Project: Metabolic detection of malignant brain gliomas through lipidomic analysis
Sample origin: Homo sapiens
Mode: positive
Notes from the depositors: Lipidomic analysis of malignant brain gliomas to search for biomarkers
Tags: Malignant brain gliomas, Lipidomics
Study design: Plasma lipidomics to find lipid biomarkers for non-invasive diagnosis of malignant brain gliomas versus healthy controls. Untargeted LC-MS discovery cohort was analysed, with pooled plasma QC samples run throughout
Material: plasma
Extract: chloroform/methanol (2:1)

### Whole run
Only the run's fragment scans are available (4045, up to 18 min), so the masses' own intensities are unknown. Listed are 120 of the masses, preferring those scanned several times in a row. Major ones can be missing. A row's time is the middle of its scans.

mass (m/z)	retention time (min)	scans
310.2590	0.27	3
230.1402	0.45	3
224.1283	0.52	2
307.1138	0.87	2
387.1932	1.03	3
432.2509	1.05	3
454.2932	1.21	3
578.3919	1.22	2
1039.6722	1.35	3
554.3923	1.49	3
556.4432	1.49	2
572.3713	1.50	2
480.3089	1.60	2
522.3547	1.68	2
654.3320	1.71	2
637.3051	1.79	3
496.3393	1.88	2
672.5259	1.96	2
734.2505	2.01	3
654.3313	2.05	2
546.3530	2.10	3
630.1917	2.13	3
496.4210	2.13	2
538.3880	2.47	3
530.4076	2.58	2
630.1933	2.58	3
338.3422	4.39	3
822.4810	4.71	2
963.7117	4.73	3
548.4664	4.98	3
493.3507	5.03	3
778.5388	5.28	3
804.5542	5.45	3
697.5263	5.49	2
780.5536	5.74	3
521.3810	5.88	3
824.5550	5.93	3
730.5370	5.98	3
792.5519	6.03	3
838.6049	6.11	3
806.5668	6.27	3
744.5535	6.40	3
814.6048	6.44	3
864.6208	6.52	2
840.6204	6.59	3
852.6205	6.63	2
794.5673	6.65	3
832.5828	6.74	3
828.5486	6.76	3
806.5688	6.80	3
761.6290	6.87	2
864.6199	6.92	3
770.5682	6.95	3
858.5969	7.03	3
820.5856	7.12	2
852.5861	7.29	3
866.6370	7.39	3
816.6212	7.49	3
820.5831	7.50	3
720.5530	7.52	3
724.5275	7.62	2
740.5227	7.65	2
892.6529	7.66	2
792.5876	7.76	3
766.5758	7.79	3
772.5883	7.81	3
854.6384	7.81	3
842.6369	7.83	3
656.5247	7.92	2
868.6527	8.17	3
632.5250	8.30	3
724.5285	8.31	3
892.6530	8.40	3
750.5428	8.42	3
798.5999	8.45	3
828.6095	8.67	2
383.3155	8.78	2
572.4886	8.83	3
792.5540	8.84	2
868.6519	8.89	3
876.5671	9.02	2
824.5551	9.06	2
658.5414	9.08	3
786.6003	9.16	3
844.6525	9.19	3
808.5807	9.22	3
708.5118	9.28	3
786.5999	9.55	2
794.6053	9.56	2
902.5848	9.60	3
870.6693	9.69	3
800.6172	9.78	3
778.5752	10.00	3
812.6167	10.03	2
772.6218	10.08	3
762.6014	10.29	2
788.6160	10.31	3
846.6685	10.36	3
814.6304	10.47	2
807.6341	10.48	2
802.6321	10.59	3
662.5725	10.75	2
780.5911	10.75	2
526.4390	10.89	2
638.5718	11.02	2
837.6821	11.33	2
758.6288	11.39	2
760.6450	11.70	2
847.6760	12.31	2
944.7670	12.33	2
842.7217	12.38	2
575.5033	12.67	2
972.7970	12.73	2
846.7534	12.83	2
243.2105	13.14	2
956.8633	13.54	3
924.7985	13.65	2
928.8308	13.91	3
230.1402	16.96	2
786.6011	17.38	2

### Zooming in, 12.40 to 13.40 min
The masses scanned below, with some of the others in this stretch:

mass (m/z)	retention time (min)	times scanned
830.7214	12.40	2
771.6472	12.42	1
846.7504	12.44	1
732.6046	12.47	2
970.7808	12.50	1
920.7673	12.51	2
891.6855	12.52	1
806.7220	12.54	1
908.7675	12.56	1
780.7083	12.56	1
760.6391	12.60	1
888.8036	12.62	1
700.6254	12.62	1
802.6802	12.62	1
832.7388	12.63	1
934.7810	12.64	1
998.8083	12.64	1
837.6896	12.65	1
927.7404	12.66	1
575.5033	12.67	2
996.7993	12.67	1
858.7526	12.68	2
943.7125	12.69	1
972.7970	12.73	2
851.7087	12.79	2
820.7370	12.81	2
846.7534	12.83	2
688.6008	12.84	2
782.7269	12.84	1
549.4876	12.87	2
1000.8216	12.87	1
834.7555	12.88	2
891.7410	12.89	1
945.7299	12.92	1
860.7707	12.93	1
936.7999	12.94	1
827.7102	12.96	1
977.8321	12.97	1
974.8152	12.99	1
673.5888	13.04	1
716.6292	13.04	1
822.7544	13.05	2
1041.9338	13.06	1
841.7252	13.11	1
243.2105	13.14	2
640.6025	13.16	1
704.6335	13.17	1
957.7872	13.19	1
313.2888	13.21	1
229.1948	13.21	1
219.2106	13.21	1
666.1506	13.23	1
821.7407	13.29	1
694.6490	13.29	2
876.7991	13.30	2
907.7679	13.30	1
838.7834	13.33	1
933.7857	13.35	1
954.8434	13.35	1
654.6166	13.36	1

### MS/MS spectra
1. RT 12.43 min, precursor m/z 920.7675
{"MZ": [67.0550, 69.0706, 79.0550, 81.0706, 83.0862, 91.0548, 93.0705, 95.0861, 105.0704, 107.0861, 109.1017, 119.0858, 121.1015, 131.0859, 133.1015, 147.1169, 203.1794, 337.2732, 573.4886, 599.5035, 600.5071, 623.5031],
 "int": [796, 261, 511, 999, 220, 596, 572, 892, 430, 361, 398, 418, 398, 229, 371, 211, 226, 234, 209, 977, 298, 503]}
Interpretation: Level 3: TG 56:8 | C59H98O6 | [M+NH4]+.
Assigned peaks:
67.0550: C5H7+
69.0706: C5H9+
79.0550: C6H7+
81.0706: C6H9+
83.0862: C6H11+
91.0548: C7H7+
93.0705: C7H9+
95.0861: C7H11+
105.0704: C8H9+
107.0861: C8H11+
109.1017: C8H13+
119.0858: C9H11+
121.1015: C9H13+
131.0859: C10H11+
133.1015: C10H13+
147.1169: C11H15+
203.1794: C15H23+
337.2732: C21H37O3+
573.4886: C37H65O4+
599.5035: C39H67O4+
623.5031: C41H67O4+

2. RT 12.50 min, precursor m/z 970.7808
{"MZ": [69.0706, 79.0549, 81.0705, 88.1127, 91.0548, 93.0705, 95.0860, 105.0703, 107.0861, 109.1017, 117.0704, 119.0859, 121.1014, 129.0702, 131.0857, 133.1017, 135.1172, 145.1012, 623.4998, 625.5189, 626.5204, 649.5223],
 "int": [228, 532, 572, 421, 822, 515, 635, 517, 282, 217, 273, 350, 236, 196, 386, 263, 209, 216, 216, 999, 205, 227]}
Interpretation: The ion is C63H104NO6+. Estimated probability 0.99. Likely class: Glycerolipids.
Assigned peaks:
69.0706: C5H9+
79.0549: C6H7+
81.0705: C6H9+
91.0548: C7H7+
93.0705: C7H9+
95.0860: C7H11+
105.0703: C8H9+
107.0861: C8H11+
109.1017: C8H13+
117.0704: C9H9+
119.0859: C9H11+
121.1014: C9H13+
129.0702: C10H9+
131.0857: C10H11+
133.1017: C10H13+
135.1172: C10H15+
145.1012: C11H13+
625.5189: C41H69O4+
649.5223: C43H69O4+

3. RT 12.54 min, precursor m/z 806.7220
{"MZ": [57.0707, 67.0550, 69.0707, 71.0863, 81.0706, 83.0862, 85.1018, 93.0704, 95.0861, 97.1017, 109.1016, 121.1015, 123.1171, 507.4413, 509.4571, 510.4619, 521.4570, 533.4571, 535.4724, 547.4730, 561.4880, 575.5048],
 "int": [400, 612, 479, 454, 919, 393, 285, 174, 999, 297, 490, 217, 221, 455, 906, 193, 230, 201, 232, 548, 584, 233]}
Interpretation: Level 3: TG 47:2 | C50H92O6 | [M+NH4]+. Sum composition; the individual chains are not resolved.
Assigned peaks:
57.0707: C4H9+
67.0550: C5H7+
69.0707: C5H9+
71.0863: C5H11+
81.0706: C6H9+
83.0862: C6H11+
85.1018: C6H13+
93.0704: C7H9+
95.0861: C7H11+
97.1017: C7H13+
109.1016: C8H13+
121.1015: C9H13+
123.1171: C9H15+
507.4413: C32H59O4+
509.4571: C32H61O4+
521.4570: C33H61O4+
533.4571: C34H61O4+
535.4724: C34H63O4+
547.4730: C35H63O4+
561.4880: C36H65O4+
575.5048: C37H67O4+

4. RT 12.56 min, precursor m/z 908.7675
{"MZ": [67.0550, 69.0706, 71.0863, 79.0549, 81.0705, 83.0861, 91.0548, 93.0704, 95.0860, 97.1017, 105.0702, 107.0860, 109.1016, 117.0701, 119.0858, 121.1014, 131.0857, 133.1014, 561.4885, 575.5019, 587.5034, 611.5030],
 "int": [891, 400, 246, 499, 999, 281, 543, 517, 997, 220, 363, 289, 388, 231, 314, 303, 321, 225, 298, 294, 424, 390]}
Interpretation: [M+NH4]+ of TG 55:7, C58H98O6 (rule-based lipid annotation). Only the total of carbons and double bonds is known.
Assigned peaks:
67.0550: C5H7+
69.0706: C5H9+
71.0863: C5H11+
79.0549: C6H7+
81.0705: C6H9+
83.0861: C6H11+
91.0548: C7H7+
93.0704: C7H9+
95.0860: C7H11+
97.1017: C7H13+
105.0702: C8H9+
107.0860: C8H11+
109.1016: C8H13+
117.0701: C9H9+
119.0858: C9H11+
121.1014: C9H13+
131.0857: C10H11+
133.1014: C10H13+
561.4885: C36H65O4+
587.5034: C38H67O4+
611.5030: C40H67O4+

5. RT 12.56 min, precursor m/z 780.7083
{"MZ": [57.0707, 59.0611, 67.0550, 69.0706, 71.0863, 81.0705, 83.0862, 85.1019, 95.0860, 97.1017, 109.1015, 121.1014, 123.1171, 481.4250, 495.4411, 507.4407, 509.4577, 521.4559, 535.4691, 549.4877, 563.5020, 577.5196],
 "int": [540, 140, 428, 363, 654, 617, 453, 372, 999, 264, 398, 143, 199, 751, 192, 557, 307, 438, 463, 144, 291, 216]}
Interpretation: The ion is C48H94NO6+. Estimated probability 1.00. Likely class: Glycerolipids.
Assigned peaks:
57.0707: C4H9+
67.0550: C5H7+
69.0706: C5H9+
71.0863: C5H11+
81.0705: C6H9+
83.0862: C6H11+
85.1019: C6H13+
95.0860: C7H11+
97.1017: C7H13+
109.1015: C8H13+
121.1014: C9H13+
123.1171: C9H15+
481.4250: C30H57O4+
495.4411: C31H59O4+
507.4407: C32H59O4+
509.4577: C32H61O4+
521.4559: C33H61O4+
549.4877: C35H65O4+
577.5196: C37H69O4+

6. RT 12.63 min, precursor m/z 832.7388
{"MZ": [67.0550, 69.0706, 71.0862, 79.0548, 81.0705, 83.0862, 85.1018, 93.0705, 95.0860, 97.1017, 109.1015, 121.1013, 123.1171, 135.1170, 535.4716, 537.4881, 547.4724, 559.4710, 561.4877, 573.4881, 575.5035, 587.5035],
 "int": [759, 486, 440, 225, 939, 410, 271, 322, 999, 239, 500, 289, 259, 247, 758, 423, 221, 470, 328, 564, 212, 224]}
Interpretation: Lipid: TG 49:3 (C52H94O6, [M+NH4]+). Only the total of carbons and double bonds is known.
Assigned peaks:
67.0550: C5H7+
69.0706: C5H9+
71.0862: C5H11+
79.0548: C6H7+
81.0705: C6H9+
83.0862: C6H11+
85.1018: C6H13+
93.0705: C7H9+
95.0860: C7H11+
97.1017: C7H13+
109.1015: C8H13+
121.1013: C9H13+
123.1171: C9H15+
135.1170: C10H15+
535.4716: C34H63O4+
537.4881: C34H65O4+
547.4724: C35H63O4+
559.4710: C36H63O4+
561.4877: C36H65O4+
573.4881: C37H65O4+
575.5035: C37H67O4+
587.5035: C38H67O4+

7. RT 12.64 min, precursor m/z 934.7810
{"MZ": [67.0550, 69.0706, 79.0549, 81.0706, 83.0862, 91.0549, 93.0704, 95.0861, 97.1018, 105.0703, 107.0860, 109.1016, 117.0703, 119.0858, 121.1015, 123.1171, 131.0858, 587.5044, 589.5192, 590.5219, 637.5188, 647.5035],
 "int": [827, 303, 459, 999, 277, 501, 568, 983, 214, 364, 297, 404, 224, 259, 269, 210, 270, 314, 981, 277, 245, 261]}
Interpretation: triacylglycerol; TG 57:8; C60H100O6; [M+NH4]+.
Assigned peaks:
67.0550: C5H7+
69.0706: C5H9+
79.0549: C6H7+
81.0706: C6H9+
83.0862: C6H11+
91.0549: C7H7+
93.0704: C7H9+
95.0861: C7H11+
97.1018: C7H13+
105.0703: C8H9+
107.0860: C8H11+
109.1016: C8H13+
117.0703: C9H9+
119.0858: C9H11+
121.1015: C9H13+
123.1171: C9H15+
131.0858: C10H11+
587.5044: C38H67O4+
589.5192: C38H69O4+
637.5188: C42H69O4+
647.5035: C43H67O4+

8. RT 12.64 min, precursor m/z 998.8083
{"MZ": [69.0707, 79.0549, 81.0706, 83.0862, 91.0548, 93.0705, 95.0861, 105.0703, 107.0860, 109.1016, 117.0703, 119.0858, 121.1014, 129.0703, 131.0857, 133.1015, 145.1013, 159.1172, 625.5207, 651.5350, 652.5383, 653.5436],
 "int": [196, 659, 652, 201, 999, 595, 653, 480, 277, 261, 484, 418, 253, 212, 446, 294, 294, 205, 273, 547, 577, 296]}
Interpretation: Best ion formula, uncertain: C65H106NO6+. Estimated probability 0.86. Likely class: Glycerolipids. The selected precursor is its M+2 isotope peak.

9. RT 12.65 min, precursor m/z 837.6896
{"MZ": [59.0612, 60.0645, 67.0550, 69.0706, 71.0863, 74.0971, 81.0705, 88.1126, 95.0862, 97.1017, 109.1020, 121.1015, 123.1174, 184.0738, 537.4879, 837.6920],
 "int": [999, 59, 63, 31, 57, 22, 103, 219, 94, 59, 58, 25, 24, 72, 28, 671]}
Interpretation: Elutes with scan 6, and together they fit one molecule, C52H94O6, as [M+NH4]+ there and [M+Na]+ here. That would make the ion C52H94NaO6+.

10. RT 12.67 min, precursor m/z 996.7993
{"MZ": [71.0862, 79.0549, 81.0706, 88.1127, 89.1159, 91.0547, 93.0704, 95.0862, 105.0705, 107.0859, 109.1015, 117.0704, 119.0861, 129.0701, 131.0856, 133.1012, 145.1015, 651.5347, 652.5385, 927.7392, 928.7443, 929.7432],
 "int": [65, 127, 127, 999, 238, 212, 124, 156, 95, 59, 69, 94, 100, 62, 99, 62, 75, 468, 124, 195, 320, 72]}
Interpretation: The ion is C65H106NO6+. Estimated probability 0.99. Likely class: Glycerolipids.
Assigned peaks:
71.0862: C5H11+
79.0549: C6H7+
81.0706: C6H9+
91.0547: C7H7+
93.0704: C7H9+
95.0862: C7H11+
105.0705: C8H9+
107.0859: C8H11+
109.1015: C8H13+
117.0704: C9H9+
119.0861: C9H11+
129.0701: C10H9+
131.0856: C10H11+
133.1012: C10H13+
145.1015: C11H13+
651.5347: C43H71O4+
927.7392: C60H97NO6+•
928.7443: C60H98NO6+ loss of C5H8
929.7432: C64H97O4+

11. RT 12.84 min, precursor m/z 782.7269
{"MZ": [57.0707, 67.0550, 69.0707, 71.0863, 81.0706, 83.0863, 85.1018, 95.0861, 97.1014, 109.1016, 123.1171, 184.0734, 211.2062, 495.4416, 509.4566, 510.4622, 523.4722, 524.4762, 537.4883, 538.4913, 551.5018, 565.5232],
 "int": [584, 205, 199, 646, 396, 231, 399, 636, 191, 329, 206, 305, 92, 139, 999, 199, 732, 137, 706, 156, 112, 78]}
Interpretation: triacylglycerol; TG 45:0; C48H92O6; [M+NH4]+.
Assigned peaks:
57.0707: C4H9+
67.0550: C5H7+
69.0707: C5H9+
71.0863: C5H11+
81.0706: C6H9+
83.0863: C6H11+
85.1018: C6H13+
95.0861: C7H11+
97.1014: C7H13+
109.1016: C8H13+
123.1171: C9H15+
211.2062: C14H27O+
495.4416: C31H59O4+
509.4566: C32H61O4+
523.4722: C33H63O4+
537.4883: C34H65O4+
565.5232: C36H69O4+

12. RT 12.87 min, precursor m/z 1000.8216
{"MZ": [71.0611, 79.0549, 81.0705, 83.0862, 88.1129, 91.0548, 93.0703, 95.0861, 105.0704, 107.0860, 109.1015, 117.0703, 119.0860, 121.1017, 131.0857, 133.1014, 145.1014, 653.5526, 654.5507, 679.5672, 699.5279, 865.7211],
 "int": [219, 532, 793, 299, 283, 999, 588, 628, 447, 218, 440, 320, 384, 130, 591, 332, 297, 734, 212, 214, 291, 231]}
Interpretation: Small ions: 145.1014 C11H13+, 133.1014 C10H13+, 131.0857 C10H11+, 121.1017 C9H13+, 119.0860 C9H11+, 117.0703 C9H9+, 109.1015 C8H13+, 107.0860 C8H11+, 105.0704 C8H9+, 95.0861 C7H11+, 93.0703 C7H9+, 91.0548 C7H7+, 88.1129 C5H14N+, 83.0862 C6H11+, 81.0705 C6H9+, 79.0549 C6H7+, 71.0611 C3H7N2+. Often a marker: 91.0548 (benzyl or tropylium); isomers are possible.

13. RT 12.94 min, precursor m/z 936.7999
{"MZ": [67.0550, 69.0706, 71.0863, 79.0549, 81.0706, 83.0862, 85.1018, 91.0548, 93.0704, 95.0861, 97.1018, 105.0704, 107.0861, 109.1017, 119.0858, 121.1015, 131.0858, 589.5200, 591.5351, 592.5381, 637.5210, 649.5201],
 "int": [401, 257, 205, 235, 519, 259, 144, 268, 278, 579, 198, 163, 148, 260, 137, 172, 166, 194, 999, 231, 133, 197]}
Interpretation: Lipid: TG 57:7 (C60H102O6, [M+NH4]+). Sum composition; the individual chains are not resolved.
Assigned peaks:
67.0550: C5H7+
69.0706: C5H9+
71.0863: C5H11+
79.0549: C6H7+
81.0706: C6H9+
83.0862: C6H11+
85.1018: C6H13+
91.0548: C7H7+
93.0704: C7H9+
95.0861: C7H11+
97.1018: C7H13+
105.0704: C8H9+
107.0861: C8H11+
109.1017: C8H13+
119.0858: C9H11+
121.1015: C9H13+
131.0858: C10H11+
589.5200: C38H69O4+
591.5351: C38H71O4+
637.5210: C42H69O4+
649.5201: C43H69O4+

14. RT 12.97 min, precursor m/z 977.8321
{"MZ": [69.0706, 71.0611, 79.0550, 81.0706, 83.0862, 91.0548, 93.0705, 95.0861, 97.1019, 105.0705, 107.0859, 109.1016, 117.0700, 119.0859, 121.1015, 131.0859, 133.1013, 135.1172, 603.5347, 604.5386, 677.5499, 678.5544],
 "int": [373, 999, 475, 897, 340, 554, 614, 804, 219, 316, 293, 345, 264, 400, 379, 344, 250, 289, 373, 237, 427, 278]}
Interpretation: Best ion formula, uncertain: C63H110NO6+. The selected precursor is its M+1 isotope peak. Estimated probability 0.65.

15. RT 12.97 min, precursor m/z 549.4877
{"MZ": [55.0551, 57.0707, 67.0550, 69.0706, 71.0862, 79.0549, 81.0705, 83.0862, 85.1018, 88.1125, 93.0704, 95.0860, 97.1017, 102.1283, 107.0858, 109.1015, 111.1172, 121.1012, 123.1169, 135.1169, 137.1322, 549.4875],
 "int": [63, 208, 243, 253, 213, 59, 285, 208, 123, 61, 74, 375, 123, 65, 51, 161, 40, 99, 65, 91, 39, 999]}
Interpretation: The ion is C35H65O4+. Estimated probability 1.00. Likely class: Glycerolipids.
Assigned peaks:
55.0551: C4H7+
57.0707: C4H9+
67.0550: C5H7+
69.0706: C5H9+
71.0862: C5H11+
79.0549: C6H7+
81.0705: C6H9+
83.0862: C6H11+
85.1018: C6H13+
93.0704: C7H9+
95.0860: C7H11+
97.1017: C7H13+
107.0858: C8H11+
109.1015: C8H13+
111.1172: C8H15+
121.1012: C9H13+
123.1169: C9H15+
135.1169: C10H15+
137.1322: C10H17+
549.4875: precursor

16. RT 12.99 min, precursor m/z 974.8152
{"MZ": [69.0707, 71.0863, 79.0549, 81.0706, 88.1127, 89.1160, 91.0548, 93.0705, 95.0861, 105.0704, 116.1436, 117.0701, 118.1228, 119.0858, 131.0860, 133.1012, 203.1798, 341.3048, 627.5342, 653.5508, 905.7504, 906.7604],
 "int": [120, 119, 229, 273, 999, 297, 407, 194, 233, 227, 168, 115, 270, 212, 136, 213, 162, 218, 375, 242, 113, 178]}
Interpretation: The ion is C63H108NO6+. Estimated probability 0.97. Likely class: Glycerolipids.
Assigned peaks:
69.0707: C5H9+
71.0863: C5H11+
79.0549: C6H7+
81.0706: C6H9+
91.0548: C7H7+
93.0705: C7H9+
95.0861: C7H11+
105.0704: C8H9+
117.0701: C9H9+
119.0858: C9H11+
131.0860: C10H11+
133.1012: C10H13+
203.1798: C15H23+
341.3048: C21H41O3+
627.5342: C41H71O4+
653.5508: C43H73O4+
905.7504: C58H99NO6+•
906.7604: C58H100NO6+ loss of C5H8

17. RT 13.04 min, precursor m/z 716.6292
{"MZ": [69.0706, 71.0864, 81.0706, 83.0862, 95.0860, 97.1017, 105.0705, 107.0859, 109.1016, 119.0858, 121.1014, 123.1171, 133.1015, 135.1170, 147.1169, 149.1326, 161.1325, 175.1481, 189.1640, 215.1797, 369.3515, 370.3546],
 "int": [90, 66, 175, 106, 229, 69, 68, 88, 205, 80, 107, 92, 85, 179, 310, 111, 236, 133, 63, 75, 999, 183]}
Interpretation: Tentatively the lipid CE 22:5 (C49H78O2, [M+NH4]+). Estimated probability 0.66.
Assigned peaks:
69.0706: C5H9+
71.0864: C5H11+
81.0706: C6H9+
83.0862: C6H11+
95.0860: C7H11+
97.1017: C7H13+
105.0705: C8H9+
107.0859: C8H11+
109.1016: C8H13+
119.0858: C9H11+
121.1014: C9H13+
123.1171: C9H15+
133.1015: C10H13+
135.1170: C10H15+
147.1169: C11H15+
149.1326: C11H17+
161.1325: C12H17+
175.1481: C13H19+
189.1640: C14H21+
215.1797: C16H23+
369.3515: C27H45+

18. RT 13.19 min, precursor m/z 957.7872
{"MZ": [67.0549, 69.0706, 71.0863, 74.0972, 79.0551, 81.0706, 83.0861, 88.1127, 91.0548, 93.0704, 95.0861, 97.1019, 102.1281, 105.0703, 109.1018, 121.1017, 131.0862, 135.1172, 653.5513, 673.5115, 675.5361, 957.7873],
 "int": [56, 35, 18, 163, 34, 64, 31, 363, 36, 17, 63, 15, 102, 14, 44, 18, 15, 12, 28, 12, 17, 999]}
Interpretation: The ion is C61H106NaO6+. Another ion of the same compound would help confirm this.

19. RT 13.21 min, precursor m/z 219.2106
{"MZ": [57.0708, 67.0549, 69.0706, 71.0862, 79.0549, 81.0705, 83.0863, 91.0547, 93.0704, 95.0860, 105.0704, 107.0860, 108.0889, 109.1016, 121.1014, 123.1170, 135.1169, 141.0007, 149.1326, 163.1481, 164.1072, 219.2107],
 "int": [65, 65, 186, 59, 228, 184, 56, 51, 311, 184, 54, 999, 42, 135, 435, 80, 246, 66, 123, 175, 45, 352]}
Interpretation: The ion is C16H27+. Estimated probability 0.99.
Assigned peaks:
57.0708: C4H9+
67.0549: C5H7+
69.0706: C5H9+
71.0862: C5H11+
79.0549: C6H7+
81.0705: C6H9+
83.0863: C6H11+
91.0547: C7H7+
93.0704: C7H9+
95.0860: C7H11+
105.0704: C8H9+
107.0860: C8H11+
109.1016: C8H13+
121.1014: C9H13+ loss of C7H14
123.1170: C9H15+ loss of C7H12
135.1169: C10H15+ loss of C6H12
149.1326: C11H17+ loss of C5H10
163.1481: C12H19+ loss of C4H8
219.2107: precursor

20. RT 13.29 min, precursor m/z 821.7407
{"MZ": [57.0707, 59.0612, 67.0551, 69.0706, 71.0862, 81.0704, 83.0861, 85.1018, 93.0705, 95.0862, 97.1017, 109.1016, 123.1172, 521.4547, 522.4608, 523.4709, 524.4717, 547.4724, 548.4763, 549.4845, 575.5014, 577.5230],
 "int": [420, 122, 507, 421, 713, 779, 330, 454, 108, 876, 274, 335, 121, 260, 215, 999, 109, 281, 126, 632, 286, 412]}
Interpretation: Small ions: 123.1172 C9H15+, 109.1016 C8H13+, 97.1017 C7H13+, 95.0862 C7H11+, 93.0705 C7H9+, 85.1018 C6H13+, 83.0861 C6H11+, 81.0704 C6H9+, 71.0862 C5H11+, 69.0706 C5H9+, 67.0551 C5H7+, 59.0612 C2H7N2+, 57.0707 C4H9+.

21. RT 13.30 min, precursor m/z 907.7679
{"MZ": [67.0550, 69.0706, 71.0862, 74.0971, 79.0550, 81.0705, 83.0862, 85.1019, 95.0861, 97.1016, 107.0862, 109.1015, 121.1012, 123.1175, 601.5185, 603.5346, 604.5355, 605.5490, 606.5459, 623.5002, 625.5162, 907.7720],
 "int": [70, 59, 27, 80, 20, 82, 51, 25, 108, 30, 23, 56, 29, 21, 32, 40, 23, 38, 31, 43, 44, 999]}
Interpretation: C57H104NaO6+; most likely C57H104O6 as [M+Na]+. No structure assigned. Estimated probability 0.97. Likely class: Glycerolipids.
Assigned peaks:
67.0550: C5H7+
69.0706: C5H9+
71.0862: C5H11+
79.0550: C6H7+
81.0705: C6H9+
83.0862: C6H11+
85.1019: C6H13+
95.0861: C7H11+
97.1016: C7H13+
107.0862: C8H11+
109.1015: C8H13+
121.1012: C9H13+
123.1175: C9H15+
605.5490: C37H74NaO4+
623.5002: C39H68NaO4+
625.5162: C39H70NaO4+
907.7720: precursor

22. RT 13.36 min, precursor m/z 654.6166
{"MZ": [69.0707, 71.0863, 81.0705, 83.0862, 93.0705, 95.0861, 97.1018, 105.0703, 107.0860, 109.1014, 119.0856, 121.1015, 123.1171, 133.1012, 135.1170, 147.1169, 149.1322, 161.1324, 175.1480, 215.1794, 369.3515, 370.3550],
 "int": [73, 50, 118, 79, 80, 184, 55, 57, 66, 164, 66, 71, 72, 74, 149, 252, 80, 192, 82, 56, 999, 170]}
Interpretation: Level 3: CE 17:1 | C44H76O2 | [M+NH4]+. Double-bond position and branching are not determined.
Assigned peaks:
69.0707: C5H9+
71.0863: C5H11+
81.0705: C6H9+
83.0862: C6H11+
93.0705: C7H9+
95.0861: C7H11+
97.1018: C7H13+
105.0703: C8H9+
107.0860: C8H11+
109.1014: C8H13+
119.0856: C9H11+
121.1015: C9H13+
123.1171: C9H15+
133.1012: C10H13+
135.1170: C10H15+
147.1169: C11H15+
149.1322: C11H17+
161.1324: C12H17+
175.1480: C13H19+
215.1794: C16H23+
369.3515: C27H45+

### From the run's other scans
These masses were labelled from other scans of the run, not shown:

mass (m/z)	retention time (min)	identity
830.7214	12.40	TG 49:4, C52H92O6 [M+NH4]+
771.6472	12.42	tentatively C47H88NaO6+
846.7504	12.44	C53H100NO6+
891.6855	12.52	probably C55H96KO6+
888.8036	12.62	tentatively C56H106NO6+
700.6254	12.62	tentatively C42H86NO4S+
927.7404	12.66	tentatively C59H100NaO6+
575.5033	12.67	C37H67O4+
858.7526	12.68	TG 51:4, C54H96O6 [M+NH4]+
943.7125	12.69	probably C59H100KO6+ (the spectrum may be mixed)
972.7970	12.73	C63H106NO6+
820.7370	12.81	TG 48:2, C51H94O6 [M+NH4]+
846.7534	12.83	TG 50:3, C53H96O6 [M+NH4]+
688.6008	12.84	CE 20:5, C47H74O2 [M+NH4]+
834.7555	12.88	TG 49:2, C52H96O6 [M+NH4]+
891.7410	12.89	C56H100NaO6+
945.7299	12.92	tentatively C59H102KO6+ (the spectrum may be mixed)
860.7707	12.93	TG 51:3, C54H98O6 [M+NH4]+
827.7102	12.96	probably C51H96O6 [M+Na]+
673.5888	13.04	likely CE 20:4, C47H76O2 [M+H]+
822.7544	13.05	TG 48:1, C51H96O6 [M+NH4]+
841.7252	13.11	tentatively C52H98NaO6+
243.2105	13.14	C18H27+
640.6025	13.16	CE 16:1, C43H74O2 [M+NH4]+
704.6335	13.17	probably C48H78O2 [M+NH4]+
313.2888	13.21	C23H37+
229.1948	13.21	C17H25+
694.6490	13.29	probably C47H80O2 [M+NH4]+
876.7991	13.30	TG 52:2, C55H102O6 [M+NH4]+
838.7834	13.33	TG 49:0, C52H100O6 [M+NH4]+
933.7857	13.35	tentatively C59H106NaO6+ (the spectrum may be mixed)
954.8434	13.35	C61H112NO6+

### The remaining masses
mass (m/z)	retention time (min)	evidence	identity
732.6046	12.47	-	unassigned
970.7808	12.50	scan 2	C63H104NO6+
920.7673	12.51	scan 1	TG 56:8, C59H98O6 [M+NH4]+
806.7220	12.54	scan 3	TG 47:2, C50H92O6 [M+NH4]+
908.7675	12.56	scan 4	TG 55:7, C58H98O6 [M+NH4]+
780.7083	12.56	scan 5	C48H94NO6+
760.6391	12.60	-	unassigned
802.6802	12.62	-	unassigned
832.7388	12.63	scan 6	TG 49:3, C52H94O6 [M+NH4]+
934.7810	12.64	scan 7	TG 57:8, C60H100O6 [M+NH4]+
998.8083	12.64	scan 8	perhaps an isotope peak of C65H106NO6+
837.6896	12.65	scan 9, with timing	probably [M+Na]+ of the molecule that gives 832.7388 (TG 49:3)
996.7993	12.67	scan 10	C65H106NO6+
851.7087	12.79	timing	probably [M+Na]+ of the molecule that gives 846.7534 (TG 50:3)
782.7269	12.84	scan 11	TG 45:0, C48H92O6 [M+NH4]+
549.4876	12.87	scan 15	C35H65O4+
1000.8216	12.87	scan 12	unassigned
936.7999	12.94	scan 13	TG 57:7, C60H102O6 [M+NH4]+
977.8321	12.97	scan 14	perhaps an isotope peak of C63H110NO6+
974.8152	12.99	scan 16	C63H108NO6+
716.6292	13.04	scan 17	tentatively CE 22:5, C49H78O2 [M+NH4]+
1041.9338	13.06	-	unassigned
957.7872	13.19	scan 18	probably C61H106NaO6+
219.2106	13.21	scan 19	C16H27+
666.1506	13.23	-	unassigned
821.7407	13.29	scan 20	unassigned
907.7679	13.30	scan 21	probably C57H104O6 [M+Na]+
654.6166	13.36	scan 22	CE 17:1, C44H76O2 [M+NH4]+

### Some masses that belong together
- At 12.63 min, 2 masses probably come from one molecule, TG 49:3 (C52H94O6): 832.7388 [M+NH4]+ and 837.6896 [M+Na]+.
- At 12.83 min, 2 masses probably come from one molecule, TG 50:3 (C53H96O6): 846.7534 [M+NH4]+ and 851.7087 [M+Na]+.